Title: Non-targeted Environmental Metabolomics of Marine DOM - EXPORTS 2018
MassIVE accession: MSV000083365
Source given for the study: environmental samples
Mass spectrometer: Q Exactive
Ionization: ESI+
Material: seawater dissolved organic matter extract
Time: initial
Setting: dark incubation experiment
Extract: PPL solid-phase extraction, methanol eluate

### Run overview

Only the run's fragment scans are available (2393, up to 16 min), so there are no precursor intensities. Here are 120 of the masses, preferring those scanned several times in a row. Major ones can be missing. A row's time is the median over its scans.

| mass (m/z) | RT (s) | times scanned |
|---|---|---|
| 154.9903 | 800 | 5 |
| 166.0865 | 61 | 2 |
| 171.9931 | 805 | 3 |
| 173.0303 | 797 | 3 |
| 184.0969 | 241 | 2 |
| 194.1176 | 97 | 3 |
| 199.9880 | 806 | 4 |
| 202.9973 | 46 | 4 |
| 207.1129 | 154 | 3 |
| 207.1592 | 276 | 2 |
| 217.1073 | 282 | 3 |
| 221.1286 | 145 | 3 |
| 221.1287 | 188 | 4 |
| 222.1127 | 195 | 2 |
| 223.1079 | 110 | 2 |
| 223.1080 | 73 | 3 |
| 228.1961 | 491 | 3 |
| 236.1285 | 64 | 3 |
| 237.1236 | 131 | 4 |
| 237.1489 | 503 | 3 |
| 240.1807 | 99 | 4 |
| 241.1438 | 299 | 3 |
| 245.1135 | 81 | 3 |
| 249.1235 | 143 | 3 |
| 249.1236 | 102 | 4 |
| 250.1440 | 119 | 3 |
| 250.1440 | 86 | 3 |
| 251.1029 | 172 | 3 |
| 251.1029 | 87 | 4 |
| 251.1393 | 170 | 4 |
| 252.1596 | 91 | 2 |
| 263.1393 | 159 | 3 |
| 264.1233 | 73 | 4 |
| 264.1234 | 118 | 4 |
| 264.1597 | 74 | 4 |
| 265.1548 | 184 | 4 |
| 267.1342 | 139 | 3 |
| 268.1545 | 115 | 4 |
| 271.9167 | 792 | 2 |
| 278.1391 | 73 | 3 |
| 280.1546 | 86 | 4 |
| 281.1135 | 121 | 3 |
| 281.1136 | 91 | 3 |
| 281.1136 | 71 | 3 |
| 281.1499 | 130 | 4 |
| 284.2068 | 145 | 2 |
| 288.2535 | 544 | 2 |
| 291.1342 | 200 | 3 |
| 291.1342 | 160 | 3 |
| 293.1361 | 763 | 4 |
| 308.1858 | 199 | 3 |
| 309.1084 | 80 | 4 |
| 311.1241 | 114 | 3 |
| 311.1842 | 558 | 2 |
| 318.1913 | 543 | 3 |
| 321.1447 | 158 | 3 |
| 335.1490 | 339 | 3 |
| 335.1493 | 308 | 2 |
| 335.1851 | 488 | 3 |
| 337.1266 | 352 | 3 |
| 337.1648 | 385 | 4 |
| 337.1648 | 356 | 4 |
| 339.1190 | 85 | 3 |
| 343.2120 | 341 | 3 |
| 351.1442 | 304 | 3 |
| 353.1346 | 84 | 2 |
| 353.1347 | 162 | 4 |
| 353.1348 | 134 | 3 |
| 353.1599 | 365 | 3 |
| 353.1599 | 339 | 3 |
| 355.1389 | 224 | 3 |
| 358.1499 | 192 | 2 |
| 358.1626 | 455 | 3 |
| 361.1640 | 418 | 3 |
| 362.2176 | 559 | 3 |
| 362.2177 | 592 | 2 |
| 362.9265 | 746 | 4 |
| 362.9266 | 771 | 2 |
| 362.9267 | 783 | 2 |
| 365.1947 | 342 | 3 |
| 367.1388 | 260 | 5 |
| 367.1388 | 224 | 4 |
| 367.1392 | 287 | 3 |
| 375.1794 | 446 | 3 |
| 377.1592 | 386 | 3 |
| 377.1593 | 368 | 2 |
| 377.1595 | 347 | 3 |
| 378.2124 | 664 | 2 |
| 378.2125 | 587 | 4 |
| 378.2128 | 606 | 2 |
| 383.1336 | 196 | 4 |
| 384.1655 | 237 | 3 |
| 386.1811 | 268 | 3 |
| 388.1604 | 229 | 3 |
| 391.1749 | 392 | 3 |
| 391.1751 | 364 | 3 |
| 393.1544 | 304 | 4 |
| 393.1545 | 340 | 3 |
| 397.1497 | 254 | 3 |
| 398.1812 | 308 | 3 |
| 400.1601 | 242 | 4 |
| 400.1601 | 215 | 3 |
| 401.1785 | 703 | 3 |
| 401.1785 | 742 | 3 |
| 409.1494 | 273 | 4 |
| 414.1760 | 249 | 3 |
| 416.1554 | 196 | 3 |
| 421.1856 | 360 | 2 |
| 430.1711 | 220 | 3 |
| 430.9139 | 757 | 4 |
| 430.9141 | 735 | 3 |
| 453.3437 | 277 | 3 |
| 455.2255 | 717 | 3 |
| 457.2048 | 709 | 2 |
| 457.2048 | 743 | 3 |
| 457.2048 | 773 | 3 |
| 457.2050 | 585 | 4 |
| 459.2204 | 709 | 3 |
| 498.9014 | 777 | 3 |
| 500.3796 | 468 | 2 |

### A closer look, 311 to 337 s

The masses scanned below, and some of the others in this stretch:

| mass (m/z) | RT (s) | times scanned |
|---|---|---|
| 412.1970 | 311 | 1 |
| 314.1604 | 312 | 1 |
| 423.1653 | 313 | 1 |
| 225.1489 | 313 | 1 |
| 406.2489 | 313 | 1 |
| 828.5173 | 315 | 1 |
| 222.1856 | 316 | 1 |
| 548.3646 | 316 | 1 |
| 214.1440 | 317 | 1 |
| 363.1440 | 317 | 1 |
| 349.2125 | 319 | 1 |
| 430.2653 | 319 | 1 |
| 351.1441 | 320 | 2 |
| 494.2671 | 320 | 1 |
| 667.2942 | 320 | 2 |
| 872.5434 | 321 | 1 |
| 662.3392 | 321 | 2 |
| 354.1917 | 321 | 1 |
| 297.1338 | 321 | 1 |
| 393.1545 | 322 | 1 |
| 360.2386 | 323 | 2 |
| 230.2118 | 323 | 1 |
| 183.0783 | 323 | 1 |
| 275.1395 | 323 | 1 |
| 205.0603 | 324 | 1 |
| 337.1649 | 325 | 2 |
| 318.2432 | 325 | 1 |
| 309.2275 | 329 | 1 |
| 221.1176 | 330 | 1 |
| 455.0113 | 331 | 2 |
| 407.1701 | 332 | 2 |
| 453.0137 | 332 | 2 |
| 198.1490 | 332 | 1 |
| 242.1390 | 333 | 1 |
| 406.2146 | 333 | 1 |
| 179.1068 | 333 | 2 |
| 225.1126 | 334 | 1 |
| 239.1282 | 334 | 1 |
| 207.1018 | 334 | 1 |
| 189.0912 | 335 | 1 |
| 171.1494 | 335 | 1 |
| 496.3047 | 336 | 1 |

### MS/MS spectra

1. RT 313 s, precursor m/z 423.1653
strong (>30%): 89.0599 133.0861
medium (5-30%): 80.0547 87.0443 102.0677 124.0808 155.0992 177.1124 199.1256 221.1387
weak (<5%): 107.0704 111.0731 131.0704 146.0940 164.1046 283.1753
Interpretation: Ion formula probably C21H27O9+. Confidence 0.74.
Annotated peaks:
- m/z 87.0443 C4H7O2+
- m/z 89.0599 C4H9O2+
- m/z 133.0861 C6H13O3+
- m/z 177.1124 C8H17O4+
- m/z 221.1387 C10H21O5+

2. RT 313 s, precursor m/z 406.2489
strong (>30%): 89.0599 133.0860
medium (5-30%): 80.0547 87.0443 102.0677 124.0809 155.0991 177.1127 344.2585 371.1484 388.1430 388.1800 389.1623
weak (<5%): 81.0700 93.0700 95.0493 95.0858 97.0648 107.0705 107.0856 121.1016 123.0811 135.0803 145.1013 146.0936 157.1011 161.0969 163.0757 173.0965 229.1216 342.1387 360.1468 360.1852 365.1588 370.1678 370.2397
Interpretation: Fragments with one fitting formula: 133.0860 C6H13O3+, 89.0599 C4H9O2+, 87.0443 C4H7O2+. No confident formula. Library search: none.

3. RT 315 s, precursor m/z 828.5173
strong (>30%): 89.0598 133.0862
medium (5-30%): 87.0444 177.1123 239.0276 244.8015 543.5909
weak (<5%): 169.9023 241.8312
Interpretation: Tentatively OCCOCCOCCOCCOCCOCCOCCOCCOCCOCCOCCOCCOCCOCCOCCOCCOCCOCCO (C36H74O19, [M+NH4]+). Confidence 0.69. Likely class: Organooxygen compounds.
Annotated peaks:
- m/z 87.0444 C4H7O2+
- m/z 89.0598 C4H9O2+
- m/z 133.0862 C6H13O3+
- m/z 177.1123 C8H17O4+
Ranked candidates for C36H74O19 [M+NH4]+:
- OCCOCCOCCOCCOCCOCCOCCOCCOCCOCCOCCOCCOCCOCCOCCOCCOCCOCCO (69%)
- other (31%)

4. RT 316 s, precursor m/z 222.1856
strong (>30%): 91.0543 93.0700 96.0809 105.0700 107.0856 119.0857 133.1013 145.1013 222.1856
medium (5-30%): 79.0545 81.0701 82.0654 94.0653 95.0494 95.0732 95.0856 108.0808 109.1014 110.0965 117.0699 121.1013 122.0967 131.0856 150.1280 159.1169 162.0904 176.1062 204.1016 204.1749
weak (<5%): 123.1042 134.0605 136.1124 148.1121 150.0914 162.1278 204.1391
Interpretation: The ion is C14H24NO+. Confidence 0.99.
Annotated peaks:
- m/z 79.0545 C6H7+ (loss of C8H17NO)
- m/z 81.0701 C6H9+ (loss of C8H15NO)
- m/z 82.0654 C5H8N+ (loss of C9H16O)
- m/z 91.0543 C7H7+ (loss of C7H17NO)
- m/z 93.0700 C7H9+ (loss of C7H15NO)
- m/z 94.0653 C6H8N+ (loss of C8H16O)
- m/z 95.0494 C6H7O+ (loss of C8H17N)
- m/z 95.0856 C7H11+ (loss of C7H13NO)
- m/z 96.0809 C6H10N+ (loss of C8H14O)
- m/z 105.0700 C8H9+ (loss of C6H15NO)
- m/z 107.0856 C8H11+ (loss of C6H13NO)
- m/z 108.0808 C7H10N+ (loss of C7H14O)
- m/z 109.1014 C8H13+ (loss of C6H11NO)
- m/z 110.0965 C7H12N+ (loss of C7H12O)
- m/z 117.0699 C9H9+
- m/z 119.0857 C9H11+ (loss of C5H13NO)
- m/z 121.1013 C9H13+ (loss of C5H11NO)
- m/z 122.0967 C8H12N+ (loss of C6H12O)
- m/z 133.1013 C10H13+ (loss of C4H11NO)
- m/z 136.1124 C9H14N+ (loss of C5H10O)
- m/z 145.1013 C11H13+
- m/z 150.0914 C9H12NO+ (loss of C5H12)
- m/z 150.1280 C10H16N+ (loss of C4H8O)
- m/z 159.1169 C12H15+
- m/z 204.1749 C14H22N+ (loss of H2O)
- m/z 222.1856 precursor

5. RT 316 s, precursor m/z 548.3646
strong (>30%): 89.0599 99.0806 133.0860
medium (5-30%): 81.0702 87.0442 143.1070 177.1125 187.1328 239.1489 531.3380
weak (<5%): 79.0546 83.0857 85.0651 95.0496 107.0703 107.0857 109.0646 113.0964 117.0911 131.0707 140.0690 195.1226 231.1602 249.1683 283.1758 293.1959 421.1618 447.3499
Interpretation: Likely formula C24H50O12 ([M+NH4]+, ion C24H54NO12+). Confidence 0.99. Likely class: Organooxygen compounds.
Annotated peaks:
- m/z 81.0702 C6H9+
- m/z 87.0442 C4H7O2+
- m/z 89.0599 C4H9O2+
- m/z 99.0806 C6H11O+
- m/z 107.0703 C4H11O3+
- m/z 133.0860 C6H13O3+
- m/z 143.1070 C8H15O2+
- m/z 177.1125 C8H17O4+
- m/z 187.1328 C10H19O3+
- m/z 195.1226 C8H19O5+
- m/z 239.1489 C10H23O6+
- m/z 283.1758 C12H27O7+
- m/z 531.3380 C24H51O12+ (loss of NH3)

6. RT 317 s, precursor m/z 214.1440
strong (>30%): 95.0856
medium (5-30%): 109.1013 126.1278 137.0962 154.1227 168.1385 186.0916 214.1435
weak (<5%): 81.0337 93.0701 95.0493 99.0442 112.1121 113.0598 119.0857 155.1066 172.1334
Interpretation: The ion is C11H20NO3+. Confidence 1.00.
Annotated peaks:
- m/z 81.0337 C5H5O+ (loss of C6H15NO2)
- m/z 93.0701 C7H9+ (loss of C4H11NO3)
- m/z 95.0856 C7H11+ (loss of C4H9NO3)
- m/z 109.1013 C8H13+ (loss of C3H7NO3)
- m/z 126.1278 C8H16N+ (loss of C3H4O3)
- m/z 137.0962 C9H13O+ (loss of C2H7NO2)
- m/z 154.1227 C9H16NO+ (loss of C2H4O2)
- m/z 168.1385 C10H18NO+ (loss of CH2O2)
- m/z 214.1435 precursor

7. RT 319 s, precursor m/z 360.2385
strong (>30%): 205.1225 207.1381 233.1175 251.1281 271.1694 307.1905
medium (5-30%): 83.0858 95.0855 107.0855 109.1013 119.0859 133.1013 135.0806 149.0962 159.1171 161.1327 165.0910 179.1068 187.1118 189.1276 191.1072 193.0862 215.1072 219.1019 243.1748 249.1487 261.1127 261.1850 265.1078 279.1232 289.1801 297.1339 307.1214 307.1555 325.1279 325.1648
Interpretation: Likely formula C18H30O6 ([M+NH4]+, ion C18H34NO6+). Confidence 0.90.
Annotated peaks:
- m/z 83.0858 C6H11+
- m/z 95.0855 C7H11+
- m/z 107.0855 C8H11+
- m/z 109.1013 C8H13+
- m/z 119.0859 C9H11+
- m/z 133.1013 C10H13+
- m/z 135.0806 C9H11O+
- m/z 149.0962 C10H13O+
- m/z 159.1171 C12H15+
- m/z 161.1327 C12H17+
- m/z 165.0910 C10H13O2+
- m/z 179.1068 C11H15O2+
- m/z 187.1118 C13H15O+
- m/z 189.1276 C13H17O+
- m/z 191.1072 C12H15O2+
- m/z 193.0862 C11H13O3+
- m/z 243.1748 C17H23O+
- m/z 249.1487 C15H21O3+
- m/z 261.1850 C17H25O2+
- m/z 271.1694 C18H23O2+
- m/z 289.1801 C18H25O3+
- m/z 307.1905 C18H27O4+ (loss of 2 H2O + NH3)

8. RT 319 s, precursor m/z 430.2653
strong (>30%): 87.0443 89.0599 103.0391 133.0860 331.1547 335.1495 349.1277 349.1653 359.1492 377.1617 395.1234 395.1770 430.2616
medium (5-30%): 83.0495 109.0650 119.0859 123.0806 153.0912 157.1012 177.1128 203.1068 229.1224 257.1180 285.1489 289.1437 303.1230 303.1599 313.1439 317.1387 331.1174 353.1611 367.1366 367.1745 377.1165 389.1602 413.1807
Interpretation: Fragments with one fitting formula: 157.1012 C12H13+, 153.0912 C9H13O2+, 133.0860 C6H13O3+, 119.0859 C9H11+, 109.0650 C7H9O+, 103.0391 C4H7O3+, 89.0599 C4H9O2+, 87.0443 C4H7O2+, 83.0495 C5H7O+. No confident formula. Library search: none.

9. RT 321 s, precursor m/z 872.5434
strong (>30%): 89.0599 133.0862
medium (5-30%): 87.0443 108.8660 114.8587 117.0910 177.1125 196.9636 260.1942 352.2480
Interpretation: Likely OCCOCCOCCOCCOCCOCCOCCOCCOCCOCCOCCOCCOCCOCCOCCOCCOCCOCCOCCO (C38H78O20, [M+NH4]+). Confidence 0.72. Likely class: Organooxygen compounds.
Annotated peaks:
- m/z 87.0443 C4H7O2+
- m/z 89.0599 C4H9O2+
- m/z 117.0910 C6H13O2+
- m/z 133.0862 C6H13O3+
- m/z 177.1125 C8H17O4+
- m/z 352.2480 C20H34NO4+
Ranked candidates for C38H78O20 [M+NH4]+:
- OCCOCCOCCOCCOCCOCCOCCOCCOCCOCCOCCOCCOCCOCCOCCOCCOCCOCCOCCO (72%)
- other (28%)

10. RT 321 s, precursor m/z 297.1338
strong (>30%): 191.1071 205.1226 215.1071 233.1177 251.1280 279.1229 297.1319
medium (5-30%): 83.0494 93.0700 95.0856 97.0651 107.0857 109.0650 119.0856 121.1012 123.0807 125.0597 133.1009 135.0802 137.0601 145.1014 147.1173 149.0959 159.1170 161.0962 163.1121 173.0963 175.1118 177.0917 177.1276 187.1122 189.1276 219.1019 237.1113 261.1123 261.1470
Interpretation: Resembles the [M+H-H2O]+ spectrum of artemisinin (CC1CCC2C(C)C(=O)OC3OC4(C)CCC1C32OO4, m/z 265.1434); the precursor differs by +O2. Ion formula C15H21O6+. The link is tentative.
Annotated peaks:
- m/z 93.0700 C7H9+
- m/z 95.0856 C7H11+
- m/z 97.0651 C6H9O+
- m/z 107.0857 C8H11+ (loss of C7H10O6)
- m/z 109.0650 C7H9O+ (loss of C8H12O5)
- m/z 119.0856 C9H11+ (loss of C6H10O6)
- m/z 121.1012 C9H13+ (loss of C6H8O6)
- m/z 125.0597 C7H9O2+ (loss of C8H12O4)
- m/z 133.1009 C10H13+ (loss of C5H8O6)
- m/z 135.0802 C9H11O+ (loss of C6H10O5)
- m/z 137.0601 C8H9O2+ (loss of C7H12O4)
- m/z 145.1014 C11H13+ (loss of C4H8O6)
- m/z 149.0959 C10H13O+ (loss of C5H8O5)
- m/z 159.1170 C12H15+ (loss of C3H6O6)
- m/z 161.0962 C11H13O+ (loss of C4H8O5)
- m/z 163.1121 C11H15O+ (loss of C4H6O5)
- m/z 173.0963 C12H13O+ (loss of C3H8O5)
- m/z 177.0917 C11H13O2+ (loss of C4H8O4)
- m/z 177.1276 C12H17O+ (loss of C3H4O5)
- m/z 187.1122 C13H15O+ (loss of C2H6O5)
- m/z 191.1071 C12H15O2+ (loss of C3H6O4)
- m/z 205.1226 C13H17O2+ (loss of C2H4O4)
- m/z 215.1071 C14H15O2+
- m/z 219.1019 C13H15O3+ (loss of C2H6O3)
- m/z 233.1177 C14H17O3+ (loss of CH2O2 + H2O)
- m/z 251.1280 C14H19O4+ (loss of CH2O2)
- m/z 261.1123 C15H17O4+ (loss of 2 H2O)
- m/z 279.1229 C15H19O5+ (loss of H2O)
- m/z 297.1319 precursor

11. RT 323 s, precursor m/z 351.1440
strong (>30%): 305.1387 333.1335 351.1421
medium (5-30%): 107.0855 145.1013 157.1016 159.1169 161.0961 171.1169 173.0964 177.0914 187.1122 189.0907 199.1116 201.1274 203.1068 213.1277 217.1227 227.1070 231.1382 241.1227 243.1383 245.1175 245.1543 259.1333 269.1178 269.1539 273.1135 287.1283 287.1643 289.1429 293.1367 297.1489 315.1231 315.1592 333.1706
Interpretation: Likely formula C18H22O7 ([M+H]+, ion C18H23O7+). Confidence 0.86.
Annotated peaks:
- m/z 107.0855 C8H11+
- m/z 145.1013 C11H13+
- m/z 157.1016 C12H13+ (loss of C6H10O7)
- m/z 159.1169 C12H15+ (loss of C6H8O7)
- m/z 161.0961 C11H13O+ (loss of C7H10O6)
- m/z 171.1169 C13H15+ (loss of C5H8O7)
- m/z 173.0964 C12H13O+ (loss of C6H10O6)
- m/z 177.0914 C11H13O2+ (loss of C7H10O5)
- m/z 187.1122 C13H15O+ (loss of C5H8O6)
- m/z 189.0907 C12H13O2+ (loss of C6H10O5)
- m/z 199.1116 C14H15O+ (loss of C4H8O6)
- m/z 201.1274 C14H17O+ (loss of C4H6O6)
- m/z 203.1068 C13H15O2+ (loss of C5H8O5)
- m/z 213.1277 C15H17O+ (loss of C3H6O6)
- m/z 217.1227 C14H17O2+ (loss of C4H6O5)
- m/z 227.1070 C15H15O2+ (loss of C3H8O5)
- m/z 231.1382 C15H19O2+ (loss of C3H4O5)
- m/z 241.1227 C16H17O2+ (loss of C2H6O5)
- m/z 243.1383 C16H19O2+ (loss of C2H4O5)
- m/z 245.1175 C15H17O3+ (loss of C3H6O4)
- m/z 245.1543 C16H21O2+ (loss of C2H2O5)
- m/z 259.1333 C16H19O3+ (loss of C2H4O4)
- m/z 269.1178 C17H17O3+
- m/z 287.1283 C17H19O4+ (loss of CH2O2 + H2O)
- m/z 289.1429 C17H21O4+ (loss of CH2O3)
- m/z 305.1387 C17H21O5+ (loss of CH2O2)
- m/z 315.1231 C18H19O5+ (loss of 2 H2O)
- m/z 333.1335 C18H21O6+ (loss of H2O)
- m/z 351.1421 precursor

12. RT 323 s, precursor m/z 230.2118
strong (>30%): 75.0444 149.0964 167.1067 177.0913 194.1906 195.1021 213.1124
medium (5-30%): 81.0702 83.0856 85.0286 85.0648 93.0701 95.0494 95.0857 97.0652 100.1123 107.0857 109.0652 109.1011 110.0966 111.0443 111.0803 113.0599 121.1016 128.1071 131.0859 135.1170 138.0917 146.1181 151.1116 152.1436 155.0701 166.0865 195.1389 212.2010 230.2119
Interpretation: Precursor loses H2O to 212.2010, 2 H2O to 194.1906. Fragments with one fitting formula: 146.1181 C7H16NO2+, 128.1071 C7H14NO+, 100.1123 C6H14N+, 85.0648 C5H9O+, 83.0856 C6H11+, 75.0444 C3H7O2+. No confident formula. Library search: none.

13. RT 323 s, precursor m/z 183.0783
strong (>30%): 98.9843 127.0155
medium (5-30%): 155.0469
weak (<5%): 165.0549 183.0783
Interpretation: C6H15O4P, seen as [M+H]+; assigned to Triethyl phosphate, CCOP(=O)(OCC)OCC. Confidence 0.98. Likely class: Organic phosphoric acids and derivatives.
Annotated peaks:
- m/z 98.9843 H4O4P+ (loss of C6H12)
- m/z 127.0155 C2H8O4P+ (loss of C4H8)
- m/z 155.0469 C4H12O4P+ (loss of C2H4)
- m/z 183.0783 precursor
Ranked candidates for C6H15O4P [M+H]+:
- Triethyl phosphate, CCOP(=O)(OCC)OCC (98%)
- other (2%)

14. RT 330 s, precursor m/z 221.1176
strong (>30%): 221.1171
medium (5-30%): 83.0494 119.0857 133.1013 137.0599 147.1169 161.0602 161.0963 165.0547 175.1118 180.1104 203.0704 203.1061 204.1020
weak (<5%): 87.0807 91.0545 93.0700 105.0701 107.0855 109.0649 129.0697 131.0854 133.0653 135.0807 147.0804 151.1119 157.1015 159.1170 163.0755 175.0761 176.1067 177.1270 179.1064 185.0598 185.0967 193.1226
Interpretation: Likely formula C13H16O3 ([M+H]+, ion C13H17O3+). Confidence 0.71.
Annotated peaks:
- m/z 83.0494 C5H7O+ (loss of C8H10O2)
- m/z 87.0807 C5H11O+ (loss of C8H6O2)
- m/z 91.0545 C7H7+ (loss of C6H10O3)
- m/z 93.0700 C7H9+ (loss of C6H8O3)
- m/z 105.0701 C8H9+ (loss of C5H8O3)
- m/z 107.0855 C8H11+ (loss of C5H6O3)
- m/z 109.0649 C7H9O+ (loss of C6H8O2)
- m/z 119.0857 C9H11+ (loss of C4H6O3)
- m/z 129.0697 C10H9+ (loss of C3H8O3)
- m/z 131.0854 C10H11+ (loss of C3H6O3)
- m/z 133.0653 C9H9O+ (loss of C4H8O2)
- m/z 133.1013 C10H13+ (loss of C3H4O3)
- m/z 135.0807 C9H11O+ (loss of C4H6O2)
- m/z 137.0599 C8H9O2+ (loss of C5H8O)
- m/z 147.0804 C10H11O+ (loss of C3H6O2)
- m/z 147.1169 C11H15+ (loss of C2H2O3)
- m/z 151.1119 C10H15O+ (loss of C3H2O2)
- m/z 157.1015 C12H13+ (loss of CH2O2 + H2O)
- m/z 159.1170 C12H15+ (loss of CH2O3)
- m/z 161.0602 C10H9O2+ (loss of C3H8O)
- m/z 161.0963 C11H13O+ (loss of C2H4O2)
- m/z 163.0755 C10H11O2+ (loss of C3H6O)
- m/z 165.0547 C9H9O3+ (loss of C4H8)
- m/z 175.0761 C11H11O2+ (loss of C2H6O)
- m/z 175.1118 C12H15O+ (loss of CH2O2)
- m/z 177.1270 C12H17O+ (loss of CO2)
- m/z 179.1064 C11H15O2+ (loss of C2H2O)
- m/z 185.0967 C13H13O+ (loss of 2 H2O)
- m/z 193.1226 C12H17O2+ (loss of CO)
- m/z 203.1061 C13H15O2+ (loss of H2O)
- m/z 221.1171 precursor

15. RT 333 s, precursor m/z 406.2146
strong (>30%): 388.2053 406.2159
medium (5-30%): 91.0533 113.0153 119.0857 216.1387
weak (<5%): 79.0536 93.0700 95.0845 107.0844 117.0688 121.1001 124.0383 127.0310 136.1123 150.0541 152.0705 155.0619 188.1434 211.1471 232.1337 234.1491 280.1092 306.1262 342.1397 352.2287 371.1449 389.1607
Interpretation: Likely formula C23H32ClNO3 ([M+H]+, ion C23H33ClNO3+). Confidence 0.91.
Annotated peaks:
- m/z 93.0700 C7H9+
- m/z 113.0153 C6H6Cl+
- m/z 119.0857 C9H11+
- m/z 127.0310 C7H8Cl+
- m/z 136.1123 C9H14N+
- m/z 188.1434 C13H18N+
- m/z 216.1387 C14H18NO+ (loss of C9H15ClO2)
- m/z 388.2053 C23H31ClNO2+ (loss of H2O)
- m/z 406.2159 precursor
Ranked candidates for C23H32ClNO3 [M+H]+:
- halichlorine, CC1C=CC(O)C=C(Cl)CCOC(=O)C2=CCC3CCCC4(CCCC14)N3C2 (19%)
- other (81%)

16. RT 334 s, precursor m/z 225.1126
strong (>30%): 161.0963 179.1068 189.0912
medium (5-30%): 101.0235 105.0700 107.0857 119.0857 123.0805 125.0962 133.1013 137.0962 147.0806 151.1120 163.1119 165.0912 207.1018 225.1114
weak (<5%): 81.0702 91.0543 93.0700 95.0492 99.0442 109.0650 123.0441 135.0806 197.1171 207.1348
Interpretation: The ion is C12H17O4+. Confidence 1.00.
Annotated peaks:
- m/z 99.0442 C5H7O2+ (loss of C7H10O2)
- m/z 101.0235 C4H5O3+ (loss of C8H12O)
- m/z 105.0700 C8H9+ (loss of C4H8O4)
- m/z 107.0857 C8H11+ (loss of C4H6O4)
- m/z 119.0857 C9H11+ (loss of C3H6O4)
- m/z 125.0962 C8H13O+ (loss of C4H4O3)
- m/z 133.1013 C10H13+ (loss of C2H4O4)
- m/z 137.0962 C9H13O+ (loss of C3H4O3)
- m/z 147.0806 C10H11O+ (loss of C2H6O3)
- m/z 151.1120 C10H15O+ (loss of C2H2O3)
- m/z 161.0963 C11H13O+ (loss of CH2O2 + H2O)
- m/z 163.1119 C11H15O+ (loss of CH2O3)
- m/z 165.0912 C10H13O2+ (loss of C2H4O2)
- m/z 179.1068 C11H15O2+ (loss of CH2O2)
- m/z 189.0912 C12H13O2+ (loss of 2 H2O)
- m/z 207.1018 C12H15O3+ (loss of H2O)
- m/z 225.1114 precursor

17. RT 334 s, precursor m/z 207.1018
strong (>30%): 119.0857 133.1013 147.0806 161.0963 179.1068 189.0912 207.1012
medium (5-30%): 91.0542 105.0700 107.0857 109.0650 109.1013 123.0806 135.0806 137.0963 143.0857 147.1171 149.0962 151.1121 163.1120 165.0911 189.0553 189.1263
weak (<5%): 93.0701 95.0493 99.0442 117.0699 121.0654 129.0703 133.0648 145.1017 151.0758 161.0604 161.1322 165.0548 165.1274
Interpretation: The ion is C12H15O3+. Confidence 1.00.
Annotated peaks:
- m/z 91.0542 C7H7+ (loss of C5H8O3)
- m/z 93.0701 C7H9+ (loss of C5H6O3)
- m/z 95.0493 C6H7O+ (loss of C6H8O2)
- m/z 99.0442 C5H7O2+ (loss of C7H8O)
- m/z 105.0700 C8H9+ (loss of C4H6O3)
- m/z 107.0857 C8H11+ (loss of C4H4O3)
- m/z 109.0650 C7H9O+ (loss of C5H6O2)
- m/z 109.1013 C8H13+ (loss of C4H2O3)
- m/z 119.0857 C9H11+ (loss of C3H4O3)
- m/z 121.0654 C8H9O+ (loss of C4H6O2)
- m/z 133.1013 C10H13+ (loss of C2H2O3)
- m/z 135.0806 C9H11O+ (loss of C3H4O2)
- m/z 137.0963 C9H13O+ (loss of C3H2O2)
- m/z 143.0857 C11H11+ (loss of CH2O2 + H2O)
- m/z 145.1017 C11H13+ (loss of CH2O3)
- m/z 147.0806 C10H11O+ (loss of C2H4O2)
- m/z 149.0962 C10H13O+ (loss of C2H2O2)
- m/z 151.0758 C9H11O2+ (loss of C3H4O)
- m/z 151.1121 C10H15O+ (loss of C2O2)
- m/z 161.0963 C11H13O+ (loss of CH2O2)
- m/z 163.1120 C11H15O+ (loss of CO2)
- m/z 165.0548 C9H9O3+ (loss of C3H6)
- m/z 165.0911 C10H13O2+ (loss of C2H2O)
- m/z 179.1068 C11H15O2+ (loss of CO)
- m/z 189.0912 C12H13O2+ (loss of H2O)
- m/z 207.1012 precursor

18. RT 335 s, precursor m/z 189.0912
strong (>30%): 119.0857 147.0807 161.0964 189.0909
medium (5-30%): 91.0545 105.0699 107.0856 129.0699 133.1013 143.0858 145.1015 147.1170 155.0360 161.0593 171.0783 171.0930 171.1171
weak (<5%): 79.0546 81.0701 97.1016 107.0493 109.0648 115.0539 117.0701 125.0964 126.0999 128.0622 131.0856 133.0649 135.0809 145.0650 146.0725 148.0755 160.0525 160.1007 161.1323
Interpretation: The ion is C12H13O2+. Confidence 0.99.
Annotated peaks:
- m/z 79.0546 C6H7+ (loss of C6H6O2)
- m/z 91.0545 C7H7+ (loss of C5H6O2)
- m/z 105.0699 C8H9+ (loss of C4H4O2)
- m/z 107.0856 C8H11+ (loss of C4H2O2)
- m/z 117.0701 C9H9+ (loss of C3H4O2)
- m/z 119.0857 C9H11+ (loss of C3H2O2)
- m/z 129.0699 C10H9+ (loss of C2H4O2)
- m/z 131.0856 C10H11+ (loss of C2H2O2)
- m/z 133.0649 C9H9O+ (loss of C3H4O)
- m/z 133.1013 C10H13+ (loss of C2O2)
- m/z 143.0858 C11H11+ (loss of CH2O2)
- m/z 145.1015 C11H13+ (loss of CO2)
- m/z 147.0807 C10H11O+ (loss of C2H2O)
- m/z 161.0593 C10H9O2+ (loss of C2H4)
- m/z 161.0964 C11H13O+ (loss of CO)
- m/z 189.0909 precursor

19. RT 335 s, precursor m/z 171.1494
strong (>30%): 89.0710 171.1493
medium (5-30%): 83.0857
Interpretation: Likely formula C9H18N2O ([M+H]+, ion C9H19N2O+). Confidence 0.94.
Annotated peaks:
- m/z 83.0857 C6H11+ (loss of C3H8N2O)
- m/z 89.0710 C3H9N2O+ (loss of C6H10)
- m/z 171.1493 precursor
Ranked candidates for C9H18N2O [M+H]+:
- 1-Cyclohexyl-3-ethylurea, CCNC(=O)NC1CCCCC1 (18%)
- other (82%)

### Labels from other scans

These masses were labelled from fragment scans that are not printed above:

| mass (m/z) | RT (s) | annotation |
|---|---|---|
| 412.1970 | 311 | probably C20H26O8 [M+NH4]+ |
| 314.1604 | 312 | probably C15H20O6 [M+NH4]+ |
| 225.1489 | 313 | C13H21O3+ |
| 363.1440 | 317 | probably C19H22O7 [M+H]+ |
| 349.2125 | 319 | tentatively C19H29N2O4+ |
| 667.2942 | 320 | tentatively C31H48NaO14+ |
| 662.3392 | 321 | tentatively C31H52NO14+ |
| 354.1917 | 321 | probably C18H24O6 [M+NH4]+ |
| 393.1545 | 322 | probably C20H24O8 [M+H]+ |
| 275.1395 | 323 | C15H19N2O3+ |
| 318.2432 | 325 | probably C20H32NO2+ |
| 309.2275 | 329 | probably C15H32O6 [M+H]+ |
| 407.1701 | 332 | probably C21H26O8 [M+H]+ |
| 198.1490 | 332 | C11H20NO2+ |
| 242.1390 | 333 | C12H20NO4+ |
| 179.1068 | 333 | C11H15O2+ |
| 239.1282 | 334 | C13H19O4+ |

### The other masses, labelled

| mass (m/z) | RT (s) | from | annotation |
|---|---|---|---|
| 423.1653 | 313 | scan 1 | tentatively C21H27O9+ |
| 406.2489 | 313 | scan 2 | unassigned |
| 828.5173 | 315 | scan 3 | tentatively OCCOCCOCCOCCOCCOCCOCCOCCOCCOCCOCCOCCOCCOCCOCCOCCOCCOCCO, C36H74O19 [M+NH4]+, usually a lab contaminant |
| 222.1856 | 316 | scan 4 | C14H24NO+ |
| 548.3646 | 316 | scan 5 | probably C24H50O12 [M+NH4]+ |
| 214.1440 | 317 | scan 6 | C11H20NO3+ |
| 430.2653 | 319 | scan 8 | unassigned |
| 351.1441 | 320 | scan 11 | probably C18H22O7 [M+H]+ |
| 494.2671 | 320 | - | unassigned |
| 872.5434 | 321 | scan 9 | likely OCCOCCOCCOCCOCCOCCOCCOCCOCCOCCOCCOCCOCCOCCOCCOCCOCCOCCOCCO, C38H78O20 [M+NH4]+, usually a lab contaminant |
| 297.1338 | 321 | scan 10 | C15H21O6+ |
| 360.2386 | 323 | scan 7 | probably C18H30O6 [M+NH4]+ |
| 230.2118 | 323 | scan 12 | unassigned |
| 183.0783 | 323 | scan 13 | Triethyl phosphate, C6H15O4P [M+H]+, usually a lab contaminant |
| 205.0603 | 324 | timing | probably [M+Na]+ of the molecule that gives 183.0783 (Triethyl phosphate), usually a lab contaminant |
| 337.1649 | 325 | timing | probably [M+H]+ of the molecule that gives 354.1917 (C18H24O6) |
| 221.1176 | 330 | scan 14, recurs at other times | probably C13H16O3 [M+H]+ (perhaps background, or a peak's tail) |
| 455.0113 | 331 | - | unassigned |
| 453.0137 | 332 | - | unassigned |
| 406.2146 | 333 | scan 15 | probably C23H32ClNO3 [M+H]+ |
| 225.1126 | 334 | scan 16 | C12H17O4+ |
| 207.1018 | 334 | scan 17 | C12H15O3+ |
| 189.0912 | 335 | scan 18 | C12H13O2+ |
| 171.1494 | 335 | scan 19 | probably C9H18N2O [M+H]+ |
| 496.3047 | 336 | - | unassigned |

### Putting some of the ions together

- At 321 s, 2 masses probably come from one molecule, C18H24O6: 354.1917 [M+NH4]+ and 337.1649 [M+H]+.
- At 323 s, 2 masses probably come from one molecule, Triethyl phosphate (C6H15O4P), usually a lab contaminant: 183.0783 [M+H]+ and 205.0603 [M+Na]+.